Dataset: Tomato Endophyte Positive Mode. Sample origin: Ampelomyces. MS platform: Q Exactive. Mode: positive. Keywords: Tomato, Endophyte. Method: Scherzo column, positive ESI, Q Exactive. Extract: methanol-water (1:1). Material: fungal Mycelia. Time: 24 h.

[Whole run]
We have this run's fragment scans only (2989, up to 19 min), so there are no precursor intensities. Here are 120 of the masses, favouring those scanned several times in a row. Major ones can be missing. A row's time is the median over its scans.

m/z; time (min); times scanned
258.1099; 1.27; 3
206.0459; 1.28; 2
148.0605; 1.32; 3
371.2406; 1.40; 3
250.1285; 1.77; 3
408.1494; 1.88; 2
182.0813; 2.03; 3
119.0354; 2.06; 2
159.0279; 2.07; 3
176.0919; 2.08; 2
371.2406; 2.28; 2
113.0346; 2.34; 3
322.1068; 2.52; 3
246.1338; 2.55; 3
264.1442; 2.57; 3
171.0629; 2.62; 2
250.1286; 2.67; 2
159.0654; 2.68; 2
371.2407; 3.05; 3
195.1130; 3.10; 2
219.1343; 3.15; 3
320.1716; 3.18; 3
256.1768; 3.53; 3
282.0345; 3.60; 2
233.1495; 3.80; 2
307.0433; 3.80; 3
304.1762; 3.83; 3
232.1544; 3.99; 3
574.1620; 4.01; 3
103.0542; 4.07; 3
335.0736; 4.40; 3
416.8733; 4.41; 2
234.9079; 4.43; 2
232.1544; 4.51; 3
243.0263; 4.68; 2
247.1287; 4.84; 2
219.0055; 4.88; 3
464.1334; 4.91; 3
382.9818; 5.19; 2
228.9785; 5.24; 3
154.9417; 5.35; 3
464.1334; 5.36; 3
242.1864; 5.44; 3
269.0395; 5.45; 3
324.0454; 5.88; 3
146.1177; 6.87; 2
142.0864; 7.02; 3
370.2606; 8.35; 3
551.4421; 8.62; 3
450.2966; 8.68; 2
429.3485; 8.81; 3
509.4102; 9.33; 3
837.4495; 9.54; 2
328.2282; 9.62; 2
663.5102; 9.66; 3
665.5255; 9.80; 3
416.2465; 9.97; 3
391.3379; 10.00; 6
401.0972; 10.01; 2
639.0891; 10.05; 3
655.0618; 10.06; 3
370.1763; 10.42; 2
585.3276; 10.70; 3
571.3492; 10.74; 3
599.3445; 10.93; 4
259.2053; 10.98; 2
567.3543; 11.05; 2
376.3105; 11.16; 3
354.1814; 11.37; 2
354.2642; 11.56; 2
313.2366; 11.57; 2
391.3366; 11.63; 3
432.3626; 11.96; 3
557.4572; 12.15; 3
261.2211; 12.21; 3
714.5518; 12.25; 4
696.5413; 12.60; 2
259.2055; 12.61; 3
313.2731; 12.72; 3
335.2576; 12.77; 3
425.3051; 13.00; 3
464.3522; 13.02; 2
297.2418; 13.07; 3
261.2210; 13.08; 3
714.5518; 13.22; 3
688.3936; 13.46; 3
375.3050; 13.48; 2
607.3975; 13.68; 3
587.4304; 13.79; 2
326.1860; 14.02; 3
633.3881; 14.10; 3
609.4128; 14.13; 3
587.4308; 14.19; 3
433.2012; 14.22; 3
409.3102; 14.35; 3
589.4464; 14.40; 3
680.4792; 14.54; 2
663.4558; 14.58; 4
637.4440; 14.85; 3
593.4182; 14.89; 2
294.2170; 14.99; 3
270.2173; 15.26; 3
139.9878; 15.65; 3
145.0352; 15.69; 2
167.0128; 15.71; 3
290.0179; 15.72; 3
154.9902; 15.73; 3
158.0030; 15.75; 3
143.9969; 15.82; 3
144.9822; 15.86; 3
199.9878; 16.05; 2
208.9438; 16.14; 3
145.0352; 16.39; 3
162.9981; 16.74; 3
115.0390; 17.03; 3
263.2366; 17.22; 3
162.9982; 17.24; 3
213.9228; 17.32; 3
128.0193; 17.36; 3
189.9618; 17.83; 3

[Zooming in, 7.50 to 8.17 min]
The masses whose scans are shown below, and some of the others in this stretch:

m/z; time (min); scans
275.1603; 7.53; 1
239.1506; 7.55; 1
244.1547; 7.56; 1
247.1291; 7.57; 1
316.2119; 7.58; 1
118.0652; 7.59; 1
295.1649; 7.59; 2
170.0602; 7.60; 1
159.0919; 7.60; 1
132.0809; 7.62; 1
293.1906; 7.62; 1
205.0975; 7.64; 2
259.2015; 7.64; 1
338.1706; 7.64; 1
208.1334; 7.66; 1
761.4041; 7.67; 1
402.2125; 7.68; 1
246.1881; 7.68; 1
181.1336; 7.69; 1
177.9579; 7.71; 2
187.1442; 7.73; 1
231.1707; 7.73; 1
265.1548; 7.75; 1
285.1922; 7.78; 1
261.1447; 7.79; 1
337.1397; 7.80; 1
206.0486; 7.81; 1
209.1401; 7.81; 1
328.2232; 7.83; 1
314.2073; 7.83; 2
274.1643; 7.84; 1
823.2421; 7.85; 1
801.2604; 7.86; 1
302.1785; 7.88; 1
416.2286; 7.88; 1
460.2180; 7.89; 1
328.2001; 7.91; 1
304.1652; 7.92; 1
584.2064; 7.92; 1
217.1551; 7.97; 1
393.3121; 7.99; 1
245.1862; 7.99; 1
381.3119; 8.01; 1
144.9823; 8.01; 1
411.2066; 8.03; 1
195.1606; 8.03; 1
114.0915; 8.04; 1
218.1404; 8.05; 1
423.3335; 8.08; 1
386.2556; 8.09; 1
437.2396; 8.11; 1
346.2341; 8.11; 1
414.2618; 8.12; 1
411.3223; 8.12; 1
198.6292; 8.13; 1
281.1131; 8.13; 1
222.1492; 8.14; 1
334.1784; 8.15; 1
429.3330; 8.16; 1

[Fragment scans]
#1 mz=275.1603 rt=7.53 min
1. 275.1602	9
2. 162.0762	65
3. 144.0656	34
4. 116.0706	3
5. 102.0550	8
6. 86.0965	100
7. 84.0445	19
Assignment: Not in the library, but it fragments like Leu-Glu (CC(C)CC(N)C(=O)NC(CCC(=O)O)C(=O)O) offset by +14.0157 = +CH2. 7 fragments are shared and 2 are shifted. That gives C12H22N2O5 ([M+H]+). Suggests one more CH2 (methylated form or homolog). The scaffold is a hypothesis.
Peak assignments:
m/z 275.1602 C12H23N2O5+ (precursor)
m/z 162.0762 C6H12NO4+
m/z 144.0656 C6H10NO3+
m/z 116.0706 C5H10NO2+
m/z 102.0550 C4H8NO2+
m/z 86.0965 C5H12N+
m/z 84.0445 C4H6NO+

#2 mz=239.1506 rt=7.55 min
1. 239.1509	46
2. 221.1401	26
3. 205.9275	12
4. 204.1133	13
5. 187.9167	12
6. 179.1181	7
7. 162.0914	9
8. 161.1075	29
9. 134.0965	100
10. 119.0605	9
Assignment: Ion formula C11H19N4O2+; adduct and structure open. Estimated probability 0.93.
Peak assignments:
m/z 239.1509 C11H19N4O2+ (precursor)
m/z 204.1133 C11H14N3O+
m/z 179.1181 C10H15N2O+
m/z 162.0914 C10H12NO+
m/z 161.1075 C10H13N2+
m/z 134.0965 C9H12N+
m/z 119.0605 C7H7N2+

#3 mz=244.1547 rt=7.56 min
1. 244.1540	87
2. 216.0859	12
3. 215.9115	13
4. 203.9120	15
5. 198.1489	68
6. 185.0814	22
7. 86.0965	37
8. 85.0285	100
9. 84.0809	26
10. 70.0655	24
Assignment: acylcarnitine; CAR 5:1; C12H21NO4; [M+H]+.
Peak assignments:
m/z 244.1540 C12H22NO4+ (precursor)
m/z 198.1489 C11H20NO2+
m/z 185.0814 C9H13O4+
m/z 86.0965 C5H12N+
m/z 85.0285 C4H5O2+
m/z 84.0809 C5H10N+
m/z 70.0655 C4H8N+

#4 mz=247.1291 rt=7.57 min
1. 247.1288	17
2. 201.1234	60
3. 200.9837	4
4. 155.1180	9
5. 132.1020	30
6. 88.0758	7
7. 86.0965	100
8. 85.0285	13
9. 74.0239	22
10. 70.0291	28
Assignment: Ion C10H19N2O5+, likely [M+H]+ of C10H18N2O5; structure open. Estimated probability 0.99.
Chance of each structure for C10H18N2O5 [M+H]+:
beta-Aspartylleucine, CC(C)CC(NC(=O)CC(N)C(=O)O)C(=O)O, p=0.43
Asp-Ile, CCC(C)C(NC(=O)C(N)CC(=O)O)C(=O)O, p=0.03
not listed, p=0.54
Peak assignments:
m/z 247.1288 C10H19N2O5+ (precursor)
m/z 201.1234 C9H17N2O3+
m/z 155.1180 C8H15N2O+
m/z 132.1020 C6H14NO2+
m/z 88.0758 C4H10NO+
m/z 86.0965 C5H12N+
m/z 85.0285 C4H5O2+
m/z 74.0239 C2H4NO2+
m/z 70.0291 C3H4NO+

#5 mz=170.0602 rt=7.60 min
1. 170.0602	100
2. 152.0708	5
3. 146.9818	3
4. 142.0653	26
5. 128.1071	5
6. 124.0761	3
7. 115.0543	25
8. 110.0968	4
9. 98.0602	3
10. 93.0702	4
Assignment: Ion formula C11H8NO+; adduct and structure open. Estimated probability 1.00.
Peak assignments:
m/z 170.0602 C11H8NO+ (precursor)
m/z 142.0653 C10H8N+
m/z 115.0543 C9H7+

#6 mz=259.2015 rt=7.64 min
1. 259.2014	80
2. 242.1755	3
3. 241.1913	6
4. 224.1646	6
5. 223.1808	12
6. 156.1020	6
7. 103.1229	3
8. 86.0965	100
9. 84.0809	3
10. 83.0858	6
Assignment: Ion C13H27N2O3+, likely [M+H]+ of C13H26N2O3; structure open. Estimated probability 0.94. Likely class: Fatty Acyls.
Chance of each structure for C13H26N2O3 [M+H]+:
NCCCCCNC(=O)CCCCCCC(=O)O (in silico), p=0.16
not listed, p=0.84
Peak assignments:
m/z 259.2014 C13H27N2O3+ (precursor)
m/z 241.1913 C13H25N2O2+
m/z 224.1646 C13H22NO2+
m/z 223.1808 C13H23N2O+
m/z 156.1020 C8H14NO2+
m/z 86.0965 C5H12N+
m/z 83.0858 C6H11+

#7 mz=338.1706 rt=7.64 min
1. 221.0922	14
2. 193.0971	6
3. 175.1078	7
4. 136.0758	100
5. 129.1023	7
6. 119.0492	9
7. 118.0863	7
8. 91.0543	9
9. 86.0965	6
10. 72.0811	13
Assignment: [M+H]+ of C16H23N3O5; a weak lead is Gly-Tyr-Val, CC(C)C(NC(=O)C(Cc1ccc(O)cc1)NC(=O)CN)C(=O)O or something close to it. Estimated probability 0.51.
Chance of each structure for C16H23N3O5 [M+H]+:
Gly-Tyr-Val, CC(C)C(NC(=O)C(Cc1ccc(O)cc1)NC(=O)CN)C(=O)O, p=0.43
Tyr-Gly-Val, CC(C)C(NC(=O)CNC(=O)C(N)Cc1ccc(O)cc1)C(=O)O, p=0.03
not listed, p=0.54
Peak assignments:
m/z 221.0922 C11H13N2O3+
m/z 193.0971 C10H13N2O2+
m/z 175.1078 C7H15N2O3+
m/z 136.0758 C8H10NO+
m/z 129.1023 C6H13N2O+
m/z 119.0492 C8H7O+
m/z 118.0863 C5H12NO2+
m/z 91.0543 C7H7+
m/z 86.0965 C5H12N+
m/z 72.0811 C4H10N+

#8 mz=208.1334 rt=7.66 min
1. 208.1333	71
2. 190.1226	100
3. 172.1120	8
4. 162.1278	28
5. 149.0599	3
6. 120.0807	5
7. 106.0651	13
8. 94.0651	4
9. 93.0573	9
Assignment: Ion formula C12H18NO2+; adduct and structure open. Estimated probability 1.00.
Peak assignments:
m/z 208.1333 C12H18NO2+ (precursor)
m/z 190.1226 C12H16NO+
m/z 172.1120 C12H14N+
m/z 162.1278 C11H16N+
m/z 120.0807 C8H10N+
m/z 106.0651 C7H8N+

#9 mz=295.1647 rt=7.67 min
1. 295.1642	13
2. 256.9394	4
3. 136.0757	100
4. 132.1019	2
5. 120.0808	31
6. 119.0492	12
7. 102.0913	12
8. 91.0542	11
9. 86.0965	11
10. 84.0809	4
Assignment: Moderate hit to H-Tyr-Leu-OH, CC(C)CC(NC(=O)C(N)Cc1ccc(O)cc1)C(=O)O; C15H22N2O4 as [M+H]+. The formula is firmer than the structure. Compound class: Organic acids and derivatives / Carboxylic acids and derivatives.
Peak assignments:
m/z 295.1642 C15H23N2O4+ (precursor)
m/z 136.0757 C8H10NO+
m/z 132.1019 C6H14NO2+
m/z 120.0808 C8H10N+
m/z 119.0492 C8H7O+
m/z 91.0542 C7H7+
m/z 86.0965 C5H12N+
m/z 84.0809 C5H10N+

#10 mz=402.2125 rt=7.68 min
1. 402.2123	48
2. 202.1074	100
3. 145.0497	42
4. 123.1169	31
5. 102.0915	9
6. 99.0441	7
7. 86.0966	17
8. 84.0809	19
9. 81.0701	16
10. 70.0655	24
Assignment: Ion C19H32NO8+, likely [M+H]+ of C19H31NO8; structure open. Estimated probability 0.94. Likely class: Carboxylic acids and derivatives.
Chance of each structure for C19H31NO8 [M+H]+:
CC1(C)CC(OC(=O)CCC(=O)O)CC(C)(C)N1CCOC(=O)CCC(=O)O (in silico), p=0.22
not listed, p=0.78
Peak assignments:
m/z 402.2123 C19H32NO8+ (precursor)
m/z 202.1074 C9H16NO4+
m/z 145.0497 C6H9O4+
m/z 123.1169 C9H15+
m/z 102.0915 C5H12NO+
m/z 99.0441 C5H7O2+
m/z 86.0966 C5H12N+
m/z 84.0809 C5H10N+
m/z 81.0701 C6H9+
m/z 70.0655 C4H8N+

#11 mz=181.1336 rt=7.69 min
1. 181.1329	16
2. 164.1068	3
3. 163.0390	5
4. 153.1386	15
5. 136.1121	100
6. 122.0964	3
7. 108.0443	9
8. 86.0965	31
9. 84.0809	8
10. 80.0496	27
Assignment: Ion C10H17N2O+, likely [M+H]+ of C10H16N2O; structure open. Estimated probability 0.80.
Chance of each structure for C10H16N2O [M+H]+:
NCCCCCn1cccc1C=O (in silico), p=0.19
not listed, p=0.81
Peak assignments:
m/z 181.1329 C10H17N2O+ (precursor)
m/z 153.1386 C9H17N2+
m/z 136.1121 C9H14N+
m/z 108.0443 C6H6NO+
m/z 86.0965 C5H12N+
m/z 84.0809 C5H10N+
m/z 80.0496 C5H6N+

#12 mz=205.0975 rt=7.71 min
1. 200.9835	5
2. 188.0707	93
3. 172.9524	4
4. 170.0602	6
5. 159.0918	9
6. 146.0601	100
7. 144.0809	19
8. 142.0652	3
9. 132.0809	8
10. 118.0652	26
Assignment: Level 2: Tryptophan | C11H12N2O2 | [M+H]+ | C(c1c[nH]c2ccccc12)C(N)C(=O)O Ambiguous: O=C(O)CNCc1c[nH]c2ccccc12 fits too. (Indoles and derivatives).
Peak assignments:
m/z 188.0707 C11H10NO2+
m/z 170.0602 C11H8NO+
m/z 159.0918 C10H11N2+
m/z 146.0601 C9H8NO+
m/z 144.0809 C10H10N+
m/z 142.0652 C10H8N+
m/z 132.0809 C9H10N+
m/z 118.0652 C8H8N+

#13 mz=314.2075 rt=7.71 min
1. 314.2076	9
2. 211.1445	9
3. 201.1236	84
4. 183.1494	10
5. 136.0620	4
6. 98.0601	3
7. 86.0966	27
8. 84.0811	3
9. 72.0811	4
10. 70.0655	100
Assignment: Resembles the [M+H]+ spectrum of diprotin A (CCC(C)C(N)C(=O)N1CCCC1C(=O)NC(C(=O)O)C(C)CC, m/z 342.2387); the precursor differs by -C2H4. 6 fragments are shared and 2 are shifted. Ion C15H28N3O4+, neutral C15H27N3O4.
Peak assignments:
m/z 314.2076 C15H28N3O4+ (precursor)
m/z 211.1445 C11H19N2O2+
m/z 201.1236 C9H17N2O3+
m/z 183.1494 C10H19N2O+
m/z 98.0601 C5H8NO+
m/z 86.0966 C5H12N+
m/z 70.0655 C4H8N+

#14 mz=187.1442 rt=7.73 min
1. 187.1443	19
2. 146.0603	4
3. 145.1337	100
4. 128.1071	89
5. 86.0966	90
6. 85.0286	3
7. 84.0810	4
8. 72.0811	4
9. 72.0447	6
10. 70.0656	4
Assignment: N-(5-acetamidopentyl)acetamide, C9H18N2O2, [M+H]+, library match (level 2). SMILES CC(=O)NCCCCCNC(C)=O. Belongs to Organic acids and derivatives > Carboxylic acids and derivatives.
Peak assignments:
m/z 187.1443 C9H19N2O2+ (precursor)
m/z 145.1337 C7H17N2O+
m/z 128.1071 C7H14NO+ (*CCCCCNC(C)=O)
m/z 86.0966 C5H12N+
m/z 72.0447 C3H6NO+

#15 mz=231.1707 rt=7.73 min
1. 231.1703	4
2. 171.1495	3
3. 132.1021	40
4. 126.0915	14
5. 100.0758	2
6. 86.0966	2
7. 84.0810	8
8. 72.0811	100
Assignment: Ion C11H23N2O3+, likely [M+H]+ of C11H22N2O3; structure open. Estimated probability 0.96. Likely class: Carboxylic acids and derivatives.
Chance of each structure for C11H22N2O3 [M+H]+:
Valylleucine, CC(C)CC(NC(=O)C(N)C(C)C)C(=O)O, p=0.08
ValylIsoleucine, CCC(C)C(NC(=O)C(N)C(C)C)C(=O)O, p=0.05
not listed, p=0.87
Peak assignments:
m/z 231.1703 C11H23N2O3+ (precursor)
m/z 132.1021 C6H14NO2+
m/z 126.0915 C7H12NO+
m/z 84.0810 C5H10N+
m/z 72.0811 C4H10N+

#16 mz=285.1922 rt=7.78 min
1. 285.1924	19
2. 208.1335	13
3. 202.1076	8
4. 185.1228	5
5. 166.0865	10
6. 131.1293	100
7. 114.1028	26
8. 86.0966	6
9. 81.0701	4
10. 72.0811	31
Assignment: Ion C13H25N4O3+, likely [M+H]+ of C13H24N4O3; structure open. Estimated probability 0.74.
Peak assignments:
m/z 285.1924 C13H25N4O3+ (precursor)
m/z 208.1335 C12H18NO2+
m/z 166.0865 C9H12NO2+
m/z 131.1293 C5H15N4+
m/z 114.1028 C5H12N3+
m/z 86.0966 C5H12N+
m/z 81.0701 C6H9+
m/z 72.0811 C4H10N+

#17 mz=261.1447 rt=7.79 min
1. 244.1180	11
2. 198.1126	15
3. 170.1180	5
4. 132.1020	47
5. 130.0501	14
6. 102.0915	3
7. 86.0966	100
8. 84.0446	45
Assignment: Level 2: gamma-Glutamylleucine | C11H20N2O5 | [M+H]+ | CC(C)CC(N=C(O)CCC(N)C(=O)O)C(=O)O Stereochemistry is not determined. Belongs to Organic acids and derivatives / Carboxylic acids and derivatives.
Peak assignments:
m/z 244.1180 C11H18NO5+
m/z 198.1126 C10H16NO3+
m/z 170.1180 C9H16NO2+
m/z 132.1020 C6H14NO2+
m/z 130.0501 C5H8NO3+
m/z 86.0966 C5H12N+
m/z 84.0446 C4H6NO+

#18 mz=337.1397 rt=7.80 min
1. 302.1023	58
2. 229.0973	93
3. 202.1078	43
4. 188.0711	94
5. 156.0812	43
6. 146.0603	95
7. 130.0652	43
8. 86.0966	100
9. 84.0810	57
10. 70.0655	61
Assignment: Ion C16H21N2O6+, likely [M+H]+ of C16H20N2O6; structure open. Estimated probability 0.74.
Peak assignments:
m/z 302.1023 C16H16NO5+
m/z 229.0973 C13H13N2O2+
m/z 202.1078 C9H16NO4+
m/z 188.0711 C11H10NO2+
m/z 156.0812 C11H10N+
m/z 146.0603 C9H8NO+
m/z 130.0652 C9H8N+
m/z 86.0966 C5H12N+
m/z 84.0810 C5H10N+
m/z 70.0655 C4H8N+

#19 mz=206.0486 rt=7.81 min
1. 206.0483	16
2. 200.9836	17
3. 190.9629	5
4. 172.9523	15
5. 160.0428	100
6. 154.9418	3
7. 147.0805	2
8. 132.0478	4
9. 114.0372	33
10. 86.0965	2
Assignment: Ion C7H12NO4S+, likely [M+H]+ of C7H11NO4S; structure open. Estimated probability 0.99. Likely class: Carboxylic acids and derivatives.
Chance of each structure for C7H11NO4S [M+H]+:
1,4-thiazepane-3,5-dicarboxylic acid, O=C(O)C1CCSCC(C(=O)O)N1, p=0.08
CC1(C(=O)O)NC(C(=O)O)CCS1 (in silico), p=0.04
CC1SCC(C(=O)O)NC1C(=O)O (in silico), p=0.03
not listed, p=0.85
Peak assignments:
m/z 206.0483 C7H12NO4S+ (precursor)
m/z 160.0428 C6H10NO2S+
m/z 114.0372 C5H8NS+

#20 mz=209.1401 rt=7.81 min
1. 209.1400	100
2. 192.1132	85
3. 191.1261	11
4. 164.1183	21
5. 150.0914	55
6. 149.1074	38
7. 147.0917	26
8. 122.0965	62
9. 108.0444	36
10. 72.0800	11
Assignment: Ion formula C10H17N4O+; adduct and structure open. Estimated probability 0.99.
Peak assignments:
m/z 209.1400 C10H17N4O+ (precursor)
m/z 192.1132 C10H14N3O+
m/z 164.1183 C9H14N3+
m/z 150.0914 C9H12NO+
m/z 149.1074 C9H13N2+
m/z 147.0917 C9H11N2+
m/z 122.0965 C8H12N+
m/z 108.0444 C6H6NO+
m/z 72.0800 C4H10N+

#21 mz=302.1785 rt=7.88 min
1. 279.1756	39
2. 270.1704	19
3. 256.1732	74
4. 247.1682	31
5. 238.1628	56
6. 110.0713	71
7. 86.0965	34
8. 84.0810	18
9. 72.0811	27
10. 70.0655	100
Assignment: Ion formula probably C15H28NO3S+. Estimated probability 0.55.
Peak assignments:
m/z 256.1732 C14H26NOS+
m/z 238.1628 C14H24NS+
m/z 86.0965 C5H12N+
m/z 84.0810 C5H10N+
m/z 72.0811 C4H10N+
m/z 70.0655 C4H8N+

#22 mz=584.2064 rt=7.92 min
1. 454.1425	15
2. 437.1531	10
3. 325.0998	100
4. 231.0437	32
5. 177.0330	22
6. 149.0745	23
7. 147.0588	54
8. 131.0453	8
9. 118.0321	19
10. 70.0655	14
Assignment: Ion C21H38N5O10S2+, likely [M+H]+ of C21H37N5O10S2; structure open. Estimated probability 0.90. Likely class: Carboxylic acids and derivatives.
Chance of each structure for C21H37N5O10S2 [M+H]+:
CC(C)(CO)C(O)C(=O)NCCC(=O)NCCSSCC(NC(=O)CCC(N)C(=O)O)C(=O)NCC(=O)O (in silico), p=0.20
not listed, p=0.80
Peak assignments:
m/z 454.1425 C15H28N5O7S2+
m/z 149.0745 C5H13N2OS+
m/z 147.0588 C5H11N2OS+
m/z 131.0453 C4H7N2O3+
m/z 118.0321 C4H8NOS+
m/z 70.0655 C4H8N+

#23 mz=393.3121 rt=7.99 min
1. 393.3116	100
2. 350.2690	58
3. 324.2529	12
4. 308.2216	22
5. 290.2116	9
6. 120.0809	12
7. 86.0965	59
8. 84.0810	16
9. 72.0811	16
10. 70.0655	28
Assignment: Ion formula probably C23H41N2O3+. Estimated probability 0.78.
Chance of each structure for C23H37NO3 [M+NH4]+:
N-Tetradecanoylphenylalanine, CCCCCCCCCCCCCC(=O)NC(Cc1ccccc1)C(=O)O, p=0.28
not listed, p=0.72
Peak assignments:
m/z 393.3116 C23H41N2O3+ (precursor)
m/z 350.2690 C21H36NO3+
m/z 324.2529 C19H34NO3+
m/z 308.2216 C18H30NO3+
m/z 290.2116 C18H28NO2+
m/z 120.0809 C8H10N+
m/z 86.0965 C5H12N+
m/z 84.0810 C5H10N+
m/z 72.0811 C4H10N+
m/z 70.0655 C4H8N+

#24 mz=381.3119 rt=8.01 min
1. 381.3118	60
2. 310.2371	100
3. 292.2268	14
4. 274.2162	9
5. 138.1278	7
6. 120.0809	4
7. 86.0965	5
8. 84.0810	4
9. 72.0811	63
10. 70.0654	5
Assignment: Ion formula C22H41N2O3+; adduct and structure open. Estimated probability 0.99.
Peak assignments:
m/z 381.3118 C22H41N2O3+ (precursor)
m/z 310.2371 C18H32NO3+
m/z 292.2268 C18H30NO2+
m/z 138.1278 C9H16N+
m/z 120.0809 C8H10N+
m/z 86.0965 C5H12N+
m/z 72.0811 C4H10N+
m/z 70.0654 C4H8N+

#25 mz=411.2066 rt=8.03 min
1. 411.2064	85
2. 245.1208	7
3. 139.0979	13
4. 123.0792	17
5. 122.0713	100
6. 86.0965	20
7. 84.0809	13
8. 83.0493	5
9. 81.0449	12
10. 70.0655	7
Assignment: Ranked ion formulas (unconfirmed): C19H31N4O4S+ 0.31. By mass alone: 139.0979 C6H11N4+, 122.0713 C6H8N3+, 86.0965 C5H12N+, 84.0809 C5H10N+, 81.0449 C4H5N2+, 70.0655 C4H8N+.

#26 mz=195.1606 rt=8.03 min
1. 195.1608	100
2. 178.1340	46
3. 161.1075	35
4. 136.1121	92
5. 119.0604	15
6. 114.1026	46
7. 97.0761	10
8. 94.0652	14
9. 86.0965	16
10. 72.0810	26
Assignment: Ion C10H19N4+, likely [M+H]+ of C10H18N4; structure open. Estimated probability 0.95.
Peak assignments:
m/z 195.1608 C10H19N4+ (precursor)
m/z 178.1340 C10H16N3+
m/z 136.1121 C9H14N+
m/z 114.1026 C5H12N3+
m/z 97.0761 C5H9N2+
m/z 94.0652 C6H8N+
m/z 86.0965 C5H12N+
m/z 72.0810 C4H10N+

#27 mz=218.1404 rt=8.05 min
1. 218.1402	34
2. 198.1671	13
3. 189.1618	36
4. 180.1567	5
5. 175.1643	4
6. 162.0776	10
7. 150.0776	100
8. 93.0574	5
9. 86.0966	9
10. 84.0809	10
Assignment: Ion formula probably C11H16N5+. This spectrum alone may not be enough to confirm it. Estimated probability 0.83.
Chance of each structure for C11H15N5 [M+H]+:
7-methyl-N-(3-methylbut-2-enyl)purin-6-amine, CC(C)=CCNc1ncnc2ncn(C)c12, p=0.19
9-methyl-N-(3-methylbut-2-enyl)purin-6-amine, CC(C)=CCNc1ncnc2c1ncn2C, p=0.16
not listed, p=0.65
Peak assignments:
m/z 218.1402 C11H16N5+ (precursor)
m/z 162.0776 C7H8N5+
m/z 150.0776 C6H8N5+
m/z 86.0966 C5H12N+
m/z 84.0809 C5H10N+

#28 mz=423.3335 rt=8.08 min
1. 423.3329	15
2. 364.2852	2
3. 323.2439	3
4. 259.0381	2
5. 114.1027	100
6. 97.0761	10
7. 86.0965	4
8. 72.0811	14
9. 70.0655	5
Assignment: Ranked ion formulas (unconfirmed): C23H43N4O3+ 0.58. The first would be C23H42N4O3 as [M+H]+. Under C23H43N4O3+: fragments: 114.1027 C5H12N3+, 97.0761 C5H9N2+, 72.0811 C4H10N+, 70.0655 C4H8N+.

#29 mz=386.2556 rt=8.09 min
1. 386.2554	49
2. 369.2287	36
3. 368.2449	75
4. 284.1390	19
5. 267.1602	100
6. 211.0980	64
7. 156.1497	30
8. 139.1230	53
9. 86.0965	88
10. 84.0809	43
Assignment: Ion formula probably C21H32N5O2+. Estimated probability 0.69.
Peak assignments:
m/z 386.2554 C21H32N5O2+ (precursor)
m/z 369.2287 C21H29N4O2+
m/z 368.2449 C21H30N5O+
m/z 284.1390 C16H18N3O2+
m/z 267.1602 C16H19N4+
m/z 211.0980 C12H11N4+
m/z 156.1497 C8H18N3+
m/z 139.1230 C8H15N2+
m/z 86.0965 C5H12N+
m/z 84.0809 C5H10N+

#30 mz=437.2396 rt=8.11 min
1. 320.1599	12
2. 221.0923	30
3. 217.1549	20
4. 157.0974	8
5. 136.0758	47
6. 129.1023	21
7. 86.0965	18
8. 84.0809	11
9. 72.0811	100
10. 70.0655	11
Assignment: Ion C21H33N4O6+, likely [M+H]+ of C21H32N4O6; structure open. Estimated probability 0.99. Likely class: Polypeptides.
Chance of each structure for C21H32N4O6 [M+H]+:
CC(C)C(NC(=O)C(NC(=O)CNC(=O)C(N)Cc1ccc(O)cc1)C(C)C)C(=O)O (in silico), p=0.12
not listed, p=0.88
Peak assignments:
m/z 320.1599 C16H22N3O4+
m/z 221.0923 C11H13N2O3+
m/z 217.1549 C10H21N2O3+
m/z 157.0974 C7H13N2O2+
m/z 136.0758 C8H10NO+
m/z 129.1023 C6H13N2O+
m/z 86.0965 C5H12N+
m/z 84.0809 C5H10N+
m/z 72.0811 C4H10N+
m/z 70.0655 C4H8N+

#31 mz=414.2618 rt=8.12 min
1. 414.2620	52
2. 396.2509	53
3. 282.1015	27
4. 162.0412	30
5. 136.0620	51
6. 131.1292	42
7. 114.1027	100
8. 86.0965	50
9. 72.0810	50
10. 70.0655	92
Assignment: Ranked ion formulas (unconfirmed): C21H32N7O2+ 0.55. The first would be C21H31N7O2 as [M+H]+. Under C21H32N7O2+: peaks explained: 396.2509 C21H30N7O+, 162.0412 C6H4N5O+, 136.0620 C5H6N5+, 131.1292 C5H15N4+, 114.1027 C5H12N3+, 86.0965 C5H12N+, 72.0810 C4H10N+, 70.0655 C4H8N+. Losses from the precursor: H2O to 396.2509.

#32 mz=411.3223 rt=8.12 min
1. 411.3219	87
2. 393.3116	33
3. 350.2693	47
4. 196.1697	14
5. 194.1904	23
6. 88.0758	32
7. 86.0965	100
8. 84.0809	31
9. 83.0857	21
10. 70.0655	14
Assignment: Ion formula probably C23H43N2O4+. Estimated probability 0.90.
Peak assignments:
m/z 411.3219 C23H43N2O4+ (precursor)
m/z 393.3116 C23H41N2O3+
m/z 350.2693 C21H36NO3+
m/z 196.1697 C12H22NO+
m/z 194.1904 C13H24N+
m/z 88.0758 C4H10NO+
m/z 86.0965 C5H12N+
m/z 84.0809 C5H10N+
m/z 83.0857 C6H11+
m/z 70.0655 C4H8N+

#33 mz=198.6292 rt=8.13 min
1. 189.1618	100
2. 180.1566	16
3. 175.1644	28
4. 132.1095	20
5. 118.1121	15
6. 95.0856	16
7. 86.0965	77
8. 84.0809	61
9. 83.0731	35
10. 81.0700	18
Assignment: Unknown.

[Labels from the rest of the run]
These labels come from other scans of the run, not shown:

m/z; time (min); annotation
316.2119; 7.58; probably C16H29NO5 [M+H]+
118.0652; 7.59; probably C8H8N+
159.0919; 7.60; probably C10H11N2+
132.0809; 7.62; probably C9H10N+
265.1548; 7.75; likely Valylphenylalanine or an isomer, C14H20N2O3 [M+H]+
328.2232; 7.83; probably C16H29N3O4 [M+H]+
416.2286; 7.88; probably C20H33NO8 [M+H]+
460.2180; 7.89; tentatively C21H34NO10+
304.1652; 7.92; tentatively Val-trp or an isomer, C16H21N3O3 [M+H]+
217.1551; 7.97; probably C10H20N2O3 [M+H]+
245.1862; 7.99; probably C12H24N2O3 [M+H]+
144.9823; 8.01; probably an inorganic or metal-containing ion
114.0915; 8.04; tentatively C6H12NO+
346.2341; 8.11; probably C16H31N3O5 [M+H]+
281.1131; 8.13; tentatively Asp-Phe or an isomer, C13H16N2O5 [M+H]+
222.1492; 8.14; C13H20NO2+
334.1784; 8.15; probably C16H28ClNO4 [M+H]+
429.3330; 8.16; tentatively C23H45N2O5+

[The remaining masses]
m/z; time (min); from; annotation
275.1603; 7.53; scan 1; probably C12H22N2O5 [M+H]+
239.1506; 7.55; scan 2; C11H19N4O2+
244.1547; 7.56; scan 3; CAR 5:1, C12H21NO4 [M+H]+
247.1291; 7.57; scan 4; probably C10H18N2O5 [M+H]+
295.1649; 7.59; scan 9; tentatively H-Tyr-Leu-OH or an isomer, C15H22N2O4 [M+H]+
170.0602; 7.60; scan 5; C11H8NO+
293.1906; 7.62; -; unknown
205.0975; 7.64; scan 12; putatively Tryptophan or an isomer, C11H12N2O2 [M+H]+
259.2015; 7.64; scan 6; probably C13H26N2O3 [M+H]+
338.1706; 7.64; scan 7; tentatively Gly-Tyr-Val or an isomer, C16H23N3O5 [M+H]+
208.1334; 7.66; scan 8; C12H18NO2+
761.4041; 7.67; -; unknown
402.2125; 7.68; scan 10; probably C19H31NO8 [M+H]+
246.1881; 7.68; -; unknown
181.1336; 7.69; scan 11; probably C10H16N2O [M+H]+
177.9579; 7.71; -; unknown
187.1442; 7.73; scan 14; putatively N-(5-acetamidopentyl)acetamide, C9H18N2O2 [M+H]+
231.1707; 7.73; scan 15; probably C11H22N2O3 [M+H]+
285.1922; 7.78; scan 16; probably C13H24N4O3 [M+H]+
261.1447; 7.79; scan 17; putatively gamma-Glutamylleucine or an isomer, C11H20N2O5 [M+H]+
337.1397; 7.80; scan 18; probably C16H20N2O6 [M+H]+
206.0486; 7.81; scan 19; probably C7H11NO4S [M+H]+
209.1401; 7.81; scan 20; C10H17N4O+
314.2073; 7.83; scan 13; probably C15H27N3O4 [M+H]+
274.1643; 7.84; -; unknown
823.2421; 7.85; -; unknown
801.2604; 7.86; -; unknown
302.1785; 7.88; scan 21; tentatively C15H28NO3S+
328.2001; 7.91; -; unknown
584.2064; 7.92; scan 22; probably C21H37N5O10S2 [M+H]+
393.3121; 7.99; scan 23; tentatively C23H41N2O3+
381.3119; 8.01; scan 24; C22H41N2O3+
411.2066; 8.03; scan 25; unknown
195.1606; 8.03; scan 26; probably C10H18N4 [M+H]+
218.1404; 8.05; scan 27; tentatively C11H16N5+
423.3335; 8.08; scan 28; unknown
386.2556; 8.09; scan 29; tentatively C21H32N5O2+
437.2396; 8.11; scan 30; probably C21H32N4O6 [M+H]+
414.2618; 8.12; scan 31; unknown
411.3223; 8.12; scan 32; tentatively C23H43N2O4+
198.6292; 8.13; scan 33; unknown